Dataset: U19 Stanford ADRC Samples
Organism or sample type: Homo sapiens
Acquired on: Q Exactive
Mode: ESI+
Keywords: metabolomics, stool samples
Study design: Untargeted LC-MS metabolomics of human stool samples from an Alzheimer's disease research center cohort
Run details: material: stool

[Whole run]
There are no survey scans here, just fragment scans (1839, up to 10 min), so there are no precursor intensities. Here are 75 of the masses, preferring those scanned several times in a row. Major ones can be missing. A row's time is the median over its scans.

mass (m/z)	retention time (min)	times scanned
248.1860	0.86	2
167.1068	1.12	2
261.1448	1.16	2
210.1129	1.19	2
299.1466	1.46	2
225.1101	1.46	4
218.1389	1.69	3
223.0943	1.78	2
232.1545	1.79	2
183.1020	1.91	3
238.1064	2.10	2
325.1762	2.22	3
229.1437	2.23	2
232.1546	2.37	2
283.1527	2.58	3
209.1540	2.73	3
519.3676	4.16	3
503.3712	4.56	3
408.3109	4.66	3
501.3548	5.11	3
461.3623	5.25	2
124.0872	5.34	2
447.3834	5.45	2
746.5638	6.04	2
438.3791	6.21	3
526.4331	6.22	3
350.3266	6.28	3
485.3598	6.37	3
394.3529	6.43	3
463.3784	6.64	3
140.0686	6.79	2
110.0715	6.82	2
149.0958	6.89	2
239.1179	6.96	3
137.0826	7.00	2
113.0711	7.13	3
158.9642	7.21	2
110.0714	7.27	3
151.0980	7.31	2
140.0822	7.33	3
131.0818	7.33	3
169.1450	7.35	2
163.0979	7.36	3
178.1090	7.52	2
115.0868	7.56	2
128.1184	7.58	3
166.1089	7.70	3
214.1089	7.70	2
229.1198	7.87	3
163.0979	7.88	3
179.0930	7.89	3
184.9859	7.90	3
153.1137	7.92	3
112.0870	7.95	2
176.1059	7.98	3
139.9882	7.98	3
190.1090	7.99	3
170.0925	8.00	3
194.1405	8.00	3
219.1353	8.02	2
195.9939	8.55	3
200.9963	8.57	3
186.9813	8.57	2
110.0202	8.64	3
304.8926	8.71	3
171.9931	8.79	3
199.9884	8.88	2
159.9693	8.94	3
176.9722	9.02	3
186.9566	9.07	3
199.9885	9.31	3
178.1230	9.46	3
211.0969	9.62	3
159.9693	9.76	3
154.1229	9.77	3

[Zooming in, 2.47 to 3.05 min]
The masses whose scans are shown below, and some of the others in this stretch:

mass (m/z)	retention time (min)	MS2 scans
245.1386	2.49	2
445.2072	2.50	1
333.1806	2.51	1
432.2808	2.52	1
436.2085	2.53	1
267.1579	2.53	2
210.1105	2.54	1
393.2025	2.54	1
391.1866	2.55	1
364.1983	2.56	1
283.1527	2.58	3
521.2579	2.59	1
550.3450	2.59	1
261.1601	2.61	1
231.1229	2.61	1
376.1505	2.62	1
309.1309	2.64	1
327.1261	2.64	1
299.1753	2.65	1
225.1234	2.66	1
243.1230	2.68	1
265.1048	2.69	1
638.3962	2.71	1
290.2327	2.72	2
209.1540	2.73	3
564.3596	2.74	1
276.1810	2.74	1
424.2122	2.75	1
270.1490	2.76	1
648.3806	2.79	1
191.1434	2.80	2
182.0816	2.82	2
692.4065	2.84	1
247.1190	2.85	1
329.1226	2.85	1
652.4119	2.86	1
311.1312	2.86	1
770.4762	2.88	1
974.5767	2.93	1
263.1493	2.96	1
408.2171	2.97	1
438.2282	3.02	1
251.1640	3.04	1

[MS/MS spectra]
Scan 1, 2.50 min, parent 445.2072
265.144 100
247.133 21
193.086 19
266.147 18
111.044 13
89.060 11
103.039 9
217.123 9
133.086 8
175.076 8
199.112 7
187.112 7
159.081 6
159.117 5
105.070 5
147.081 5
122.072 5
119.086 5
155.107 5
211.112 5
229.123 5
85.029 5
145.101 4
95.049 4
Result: [M+H]+ of C21H32O10; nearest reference CC(C=CC1(O)C2(C)COC1(C)CC(OC1OC(CO)C(O)C(O)C1O)C2)=CC(=O)O, or a close isomer. Class: Lipids and lipid-like molecules / Prenol lipids.
Annotated peaks:
  85.029 C4H5O2+
  95.049 C6H7O+
  105.070 C8H9+
  111.044 C6H7O2+
  119.086 C9H11+
  145.101 C11H13+
  147.081 C10H11O+
  159.081 C11H11O+
  159.117 C12H15+
  175.076 C11H11O2+
  187.112 C13H15O+
  193.086 C11H13O3+
  199.112 C14H15O+
  211.112 C15H15O+
  217.123 C14H17O2+
  229.123 C15H17O2+
  247.133 C15H19O3+
  265.144 C15H21O4+

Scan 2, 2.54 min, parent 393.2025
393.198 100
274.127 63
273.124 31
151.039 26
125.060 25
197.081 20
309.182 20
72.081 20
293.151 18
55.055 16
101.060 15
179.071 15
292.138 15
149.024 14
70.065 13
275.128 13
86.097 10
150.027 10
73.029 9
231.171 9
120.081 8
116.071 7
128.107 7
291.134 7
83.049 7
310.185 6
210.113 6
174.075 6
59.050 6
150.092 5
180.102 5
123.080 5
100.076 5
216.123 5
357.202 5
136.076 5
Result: Small ions: 150.092 C9H12NO+, 136.076 C8H10NO+, 128.107 C7H14NO+, 125.060 C7H9O2+, 120.081 C8H10N+, 116.071 C5H10NO2+, 101.060 C5H9O2+, 100.076 C5H10NO+, 86.097 C5H12N+, 83.049 C5H7O+, 73.029 C3H5O2+, 72.081 C4H10N+, 70.065 C4H8N+, 59.050 C3H7O+, 55.055 C4H7+.

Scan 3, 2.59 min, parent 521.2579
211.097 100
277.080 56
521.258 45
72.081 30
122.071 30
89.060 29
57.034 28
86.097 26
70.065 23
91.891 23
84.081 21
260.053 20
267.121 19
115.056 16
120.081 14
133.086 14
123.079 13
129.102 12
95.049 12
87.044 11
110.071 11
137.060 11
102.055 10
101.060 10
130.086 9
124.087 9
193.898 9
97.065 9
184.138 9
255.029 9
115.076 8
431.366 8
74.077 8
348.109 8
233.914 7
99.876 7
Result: Small ions: 137.060 C8H9O2+, 133.086 C6H13O3+, 130.086 C6H12NO2+, 129.102 C6H13N2O+, 124.087 C6H10N3+, 122.071 C6H8N3+, 120.081 C8H10N+, 115.076 C6H11O2+, 110.071 C5H8N3+, 102.055 C4H8NO2+, 101.060 C5H9O2+, 97.065 C6H9O+, 95.049 C6H7O+, 89.060 C4H9O2+, 87.044 C4H7O2+, 86.097 C5H12N+, 84.081 C5H10N+, 72.081 C4H10N+, 70.065 C4H8N+, 57.034 C3H5O+.

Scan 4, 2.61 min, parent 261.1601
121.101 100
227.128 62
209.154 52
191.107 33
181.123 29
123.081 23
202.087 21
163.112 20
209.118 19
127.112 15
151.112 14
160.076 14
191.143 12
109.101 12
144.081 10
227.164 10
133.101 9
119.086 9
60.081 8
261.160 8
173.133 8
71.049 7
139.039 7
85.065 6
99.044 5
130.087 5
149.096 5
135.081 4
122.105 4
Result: Tentatively COC(=O)C(Cc1c[nH]c2ccccc12)[N+](C)(C)C (C15H21N2O2, [M]+). A better scan would help confirm this.
Possible structures for C15H21N2O2 [M]+ (probability):
  COC(=O)C(Cc1c[nH]c2ccccc12)[N+](C)(C)C, p=61%
  other, p=39%
Annotated peaks:
  60.081 C3H10N+
  71.049 C4H7O+
  85.065 C5H9O+
  99.044 C5H7O2+
  109.101 C8H13+
  119.086 C9H11+
  121.101 C9H13+
  123.081 C8H11O+
  127.112 C8H15O+
  130.087 C6H12NO2+
  133.101 C10H13+
  135.081 C9H11O+
  144.081 C10H10N+
  149.096 C10H13O+
  151.112 C10H15O+
  160.076 C10H10NO+
  163.112 C11H15O+ (C4H6N2O lost)
  173.133 C13H17+ (C2H4N2O2 lost)
  181.123 C11H17O2+ (C4H4N2 lost)
  191.107 C12H15O2+ (C3H6N2 lost)
  191.143 C13H19O+ (C2H2N2O lost)
  202.087 C12H12NO2+ (C3H9N lost)
  261.160 C15H21N2O2+ precursor

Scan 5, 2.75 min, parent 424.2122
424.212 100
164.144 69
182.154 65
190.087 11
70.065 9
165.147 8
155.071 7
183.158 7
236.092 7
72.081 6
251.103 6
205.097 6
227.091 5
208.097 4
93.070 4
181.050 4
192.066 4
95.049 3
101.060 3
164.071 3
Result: Likely formula C25H30NO5 ([M]+, ion C25H30NO5+). Likely class: Benzene and substituted derivatives.
Annotated peaks:
  70.065 C4H8N+
  72.081 C4H10N+
  93.070 C7H9+
  95.049 C6H7O+
  101.060 C5H9O2+
  155.071 C8H11O3+
  164.071 C9H10NO2+
  164.144 C11H18N+
  181.050 C9H9O4+
  182.154 C11H20NO+
  190.087 C11H12NO2+
  192.066 C10H10NO3+
  208.097 C11H14NO3+
  227.091 C11H15O5+
  236.092 C12H14NO4+
  424.212 C25H30NO5+ precursor

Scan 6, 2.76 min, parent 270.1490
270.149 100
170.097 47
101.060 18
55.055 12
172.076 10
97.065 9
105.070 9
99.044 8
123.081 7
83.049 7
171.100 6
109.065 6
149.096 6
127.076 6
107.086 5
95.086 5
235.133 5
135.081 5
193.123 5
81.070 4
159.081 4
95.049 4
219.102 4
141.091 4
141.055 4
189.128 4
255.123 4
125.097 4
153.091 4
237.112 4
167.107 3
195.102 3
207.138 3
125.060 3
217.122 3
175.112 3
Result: The ion is C17H20NO2+.
Annotated peaks:
  55.055 C4H7+
  81.070 C6H9+
  83.049 C5H7O+
  95.049 C6H7O+
  95.086 C7H11+
  97.065 C6H9O+
  99.044 C5H7O2+
  101.060 C5H9O2+
  105.070 C8H9+
  107.086 C8H11+
  109.065 C7H9O+
  123.081 C8H11O+
  125.060 C7H9O2+
  125.097 C8H13O+
  127.076 C7H11O2+
  135.081 C9H11O+
  141.091 C8H13O2+
  149.096 C10H13O+
  153.091 C9H13O2+
  159.081 C11H11O+
  167.107 C10H15O2+
  170.097 C12H12N+
  172.076 C11H10NO+ (C6H10O lost)
  175.112 C12H15O+ (C5H5NO lost)
  189.128 C13H17O+ (C4H3NO lost)
  193.123 C12H17O2+ (C5H3N lost)
  217.122 C14H17O2+ (C3H3N lost)
  270.149 C17H20NO2+ precursor

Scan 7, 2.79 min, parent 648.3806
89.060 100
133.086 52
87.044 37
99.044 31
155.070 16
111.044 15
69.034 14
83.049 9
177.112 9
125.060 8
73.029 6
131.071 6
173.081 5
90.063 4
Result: Likely formula C28H54O15 ([M+NH4]+, ion C28H58NO15+).
Possible structures for C28H54O15 [M+NH4]+ (probability):
  OCCOCCOCCOCCOCCOCCOC1COC2C(OCCOCCOCCOCCOCCO)COC12 (in silico), p=14%
  other, p=86%
Annotated peaks:
  69.034 C4H5O+
  73.029 C3H5O2+
  83.049 C5H7O+
  87.044 C4H7O2+
  89.060 C4H9O2+
  99.044 C5H7O2+
  111.044 C6H7O2+
  125.060 C7H9O2+
  131.071 C6H11O3+
  133.086 C6H13O3+
  155.070 C8H11O3+
  173.081 C8H13O4+
  177.112 C8H17O4+

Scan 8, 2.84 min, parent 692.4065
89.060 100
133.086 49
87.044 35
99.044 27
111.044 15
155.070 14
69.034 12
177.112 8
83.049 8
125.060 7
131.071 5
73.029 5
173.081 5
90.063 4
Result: Likely formula C30H58O16 ([M+NH4]+, ion C30H62NO16+).
Annotated peaks:
  69.034 C4H5O+
  73.029 C3H5O2+
  83.049 C5H7O+
  87.044 C4H7O2+
  89.060 C4H9O2+
  99.044 C5H7O2+
  111.044 C6H7O2+
  125.060 C7H9O2+
  131.071 C6H11O3+
  133.086 C6H13O3+
  155.070 C8H11O3+
  173.081 C8H13O4+
  177.112 C8H17O4+

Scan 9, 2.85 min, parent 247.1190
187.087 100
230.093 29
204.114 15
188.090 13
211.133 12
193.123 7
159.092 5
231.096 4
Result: Likely formula C12H14N4O2 ([M+H]+, ion C12H15N4O2+).
Possible structures (probability):
  2-amino-N-carbamoyl-3-(1H-indol-3-yl)propanamide, NC(=O)NC(=O)C(N)Cc1c[nH]c2ccccc12 as [M+H]+, p=14%
  2-imino-5-(1H-indol-3-ylmethyl)-5H-1,3-oxazol-4-ol, N=C1N=C(O)C(Cc2c[nH]c3ccccc23)O1 as [M+NH4]+, p=9%
  other, p=77%
Annotated peaks:
  159.092 C10H11N2+ (C2H4N2O2 lost)
  187.087 C11H11N2O+ (CH4N2O lost)
  204.114 C11H14N3O+ (HNCO lost)
  230.093 C12H12N3O2+ (NH3 lost)

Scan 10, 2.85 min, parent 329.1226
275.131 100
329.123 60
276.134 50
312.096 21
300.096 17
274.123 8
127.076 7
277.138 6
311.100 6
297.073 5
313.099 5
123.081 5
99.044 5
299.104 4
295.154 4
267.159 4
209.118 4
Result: Neutral losses: NH3 to 312.096. Small ions: 127.076 C7H11O2+.

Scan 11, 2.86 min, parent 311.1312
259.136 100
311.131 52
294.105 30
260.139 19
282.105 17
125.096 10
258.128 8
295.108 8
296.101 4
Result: Likely Desloratadine, Clc1ccc2c(c1)CCc1cccnc1C2=C1CCNCC1 (C19H19ClN2, [M+H]+). Likely class: Benzazepines.
Possible structures for C19H19ClN2 [M+H]+ (probability):
  Desloratadine, Clc1ccc2c(c1)CCc1cccnc1C2=C1CCNCC1, p=78%
  Clc1ccc2c(c1)CCc1ccncc1C2=C1CCNCC1, p=4%
  other, p=18%
Annotated peaks:
  259.136 C19H17N+•
  282.105 C18H17ClN+ (CH3N lost)
  294.105 C19H17ClN+ (NH3 lost)
  311.131 C19H20ClN2+ precursor

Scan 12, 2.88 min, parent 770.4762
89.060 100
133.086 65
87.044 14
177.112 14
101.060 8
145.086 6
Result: Likely formula C33H68O18 ([M+NH4]+, ion C33H72NO18+).
Possible structures for C33H68O18 [M+NH4]+ (probability):
  OCCOCCOCCOCCOCCOCC(COCCOCCOCCOCCOCCO)OCCOCCOCCOCCOCCO, p=13%
  other, p=87%
Annotated peaks:
  87.044 C4H7O2+
  89.060 C4H9O2+
  101.060 C5H9O2+
  133.086 C6H13O3+
  145.086 C7H13O3+
  177.112 C8H17O4+

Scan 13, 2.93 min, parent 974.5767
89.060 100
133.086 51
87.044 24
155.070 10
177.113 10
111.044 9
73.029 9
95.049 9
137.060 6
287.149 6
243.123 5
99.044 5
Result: Small ions: 155.070 C8H11O3+, 137.060 C8H9O2+, 133.086 C6H13O3+, 111.044 C6H7O2+, 95.049 C6H7O+, 89.060 C4H9O2+, 87.044 C4H7O2+, 73.029 C3H5O2+.

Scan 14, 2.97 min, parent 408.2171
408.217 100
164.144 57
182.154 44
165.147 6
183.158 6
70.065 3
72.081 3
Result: The ion is C25H30NO4+. Likely class: Benzene and substituted derivatives.
Annotated peaks:
  70.065 C4H8N+
  72.081 C4H10N+
  164.144 C11H18N+
  182.154 C11H20NO+
  408.217 C25H30NO4+ precursor

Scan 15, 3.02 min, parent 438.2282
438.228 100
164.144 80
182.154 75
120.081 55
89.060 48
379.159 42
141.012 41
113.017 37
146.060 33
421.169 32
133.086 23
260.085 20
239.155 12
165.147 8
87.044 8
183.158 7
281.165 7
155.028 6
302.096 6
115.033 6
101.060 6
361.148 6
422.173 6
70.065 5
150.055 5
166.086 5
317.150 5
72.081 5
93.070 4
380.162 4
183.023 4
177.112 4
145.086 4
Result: Likely formula C26H32NO5 ([M]+, ion C26H32NO5+). A better scan would help confirm this.
Annotated peaks:
  70.065 C4H8N+
  72.081 C4H10N+
  87.044 C4H7O2+
  93.070 C7H9+
  101.060 C5H9O2+
  120.081 C8H10N+
  145.086 C7H13O3+
  146.060 C9H8NO+
  150.055 C8H8NO2+
  164.144 C11H18N+
  166.086 C9H12NO2+
  182.154 C11H20NO+
  438.228 C26H32NO5+ precursor

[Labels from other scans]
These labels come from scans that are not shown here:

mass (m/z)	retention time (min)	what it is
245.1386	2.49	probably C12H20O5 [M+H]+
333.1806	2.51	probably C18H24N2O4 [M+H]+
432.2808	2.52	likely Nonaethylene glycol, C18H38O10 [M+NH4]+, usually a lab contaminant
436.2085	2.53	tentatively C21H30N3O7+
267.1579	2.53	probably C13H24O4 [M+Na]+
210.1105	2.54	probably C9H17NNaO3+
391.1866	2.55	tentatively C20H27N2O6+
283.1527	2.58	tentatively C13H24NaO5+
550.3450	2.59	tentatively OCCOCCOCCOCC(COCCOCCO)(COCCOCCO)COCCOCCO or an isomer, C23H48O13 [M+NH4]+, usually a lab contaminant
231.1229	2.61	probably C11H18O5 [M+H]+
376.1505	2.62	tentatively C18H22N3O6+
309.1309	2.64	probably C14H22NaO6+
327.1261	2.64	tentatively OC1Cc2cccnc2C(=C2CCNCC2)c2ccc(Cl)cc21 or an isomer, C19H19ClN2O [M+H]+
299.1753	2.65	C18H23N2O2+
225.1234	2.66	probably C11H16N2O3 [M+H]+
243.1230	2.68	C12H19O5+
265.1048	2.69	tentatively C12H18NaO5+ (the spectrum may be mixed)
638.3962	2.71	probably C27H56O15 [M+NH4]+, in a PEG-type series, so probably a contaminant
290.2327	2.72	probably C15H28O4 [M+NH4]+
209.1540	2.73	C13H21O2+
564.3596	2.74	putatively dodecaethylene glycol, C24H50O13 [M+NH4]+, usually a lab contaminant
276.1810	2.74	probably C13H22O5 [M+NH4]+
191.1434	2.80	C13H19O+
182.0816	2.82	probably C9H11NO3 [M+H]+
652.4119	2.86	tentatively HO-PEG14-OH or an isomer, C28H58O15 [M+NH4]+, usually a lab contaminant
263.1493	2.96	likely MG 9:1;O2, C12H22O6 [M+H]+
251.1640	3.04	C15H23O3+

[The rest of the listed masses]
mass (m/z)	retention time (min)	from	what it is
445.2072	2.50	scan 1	tentatively CC(C=CC1(O)C2(C)COC1(C)CC(OC1OC(CO)C(O)C(O)C1O)C2)=CC(=O)O or an isomer, C21H32O10 [M+H]+
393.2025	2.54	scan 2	no label
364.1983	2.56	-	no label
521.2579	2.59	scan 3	no label
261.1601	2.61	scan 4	tentatively COC(=O)C(Cc1c[nH]c2ccccc12)[N+](C)(C)C, C15H21N2O2 [M]+
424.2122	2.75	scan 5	probably C25H30NO5 [M]+
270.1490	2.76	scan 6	C17H20NO2+
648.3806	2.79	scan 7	probably C28H54O15 [M+NH4]+, in a PEG-type series, so probably a contaminant
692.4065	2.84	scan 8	probably C30H58O16 [M+NH4]+, in a PEG-type series, so probably a contaminant
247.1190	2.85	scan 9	probably C12H14N4O2 [M+H]+
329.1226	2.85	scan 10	no label
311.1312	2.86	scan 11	likely Desloratadine, C19H19ClN2 [M+H]+
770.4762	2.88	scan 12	probably C33H68O18 [M+NH4]+, in a PEG-type series, so probably a contaminant
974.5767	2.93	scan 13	no label
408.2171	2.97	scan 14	C25H30NO4+
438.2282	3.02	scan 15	probably C26H32NO5 [M]+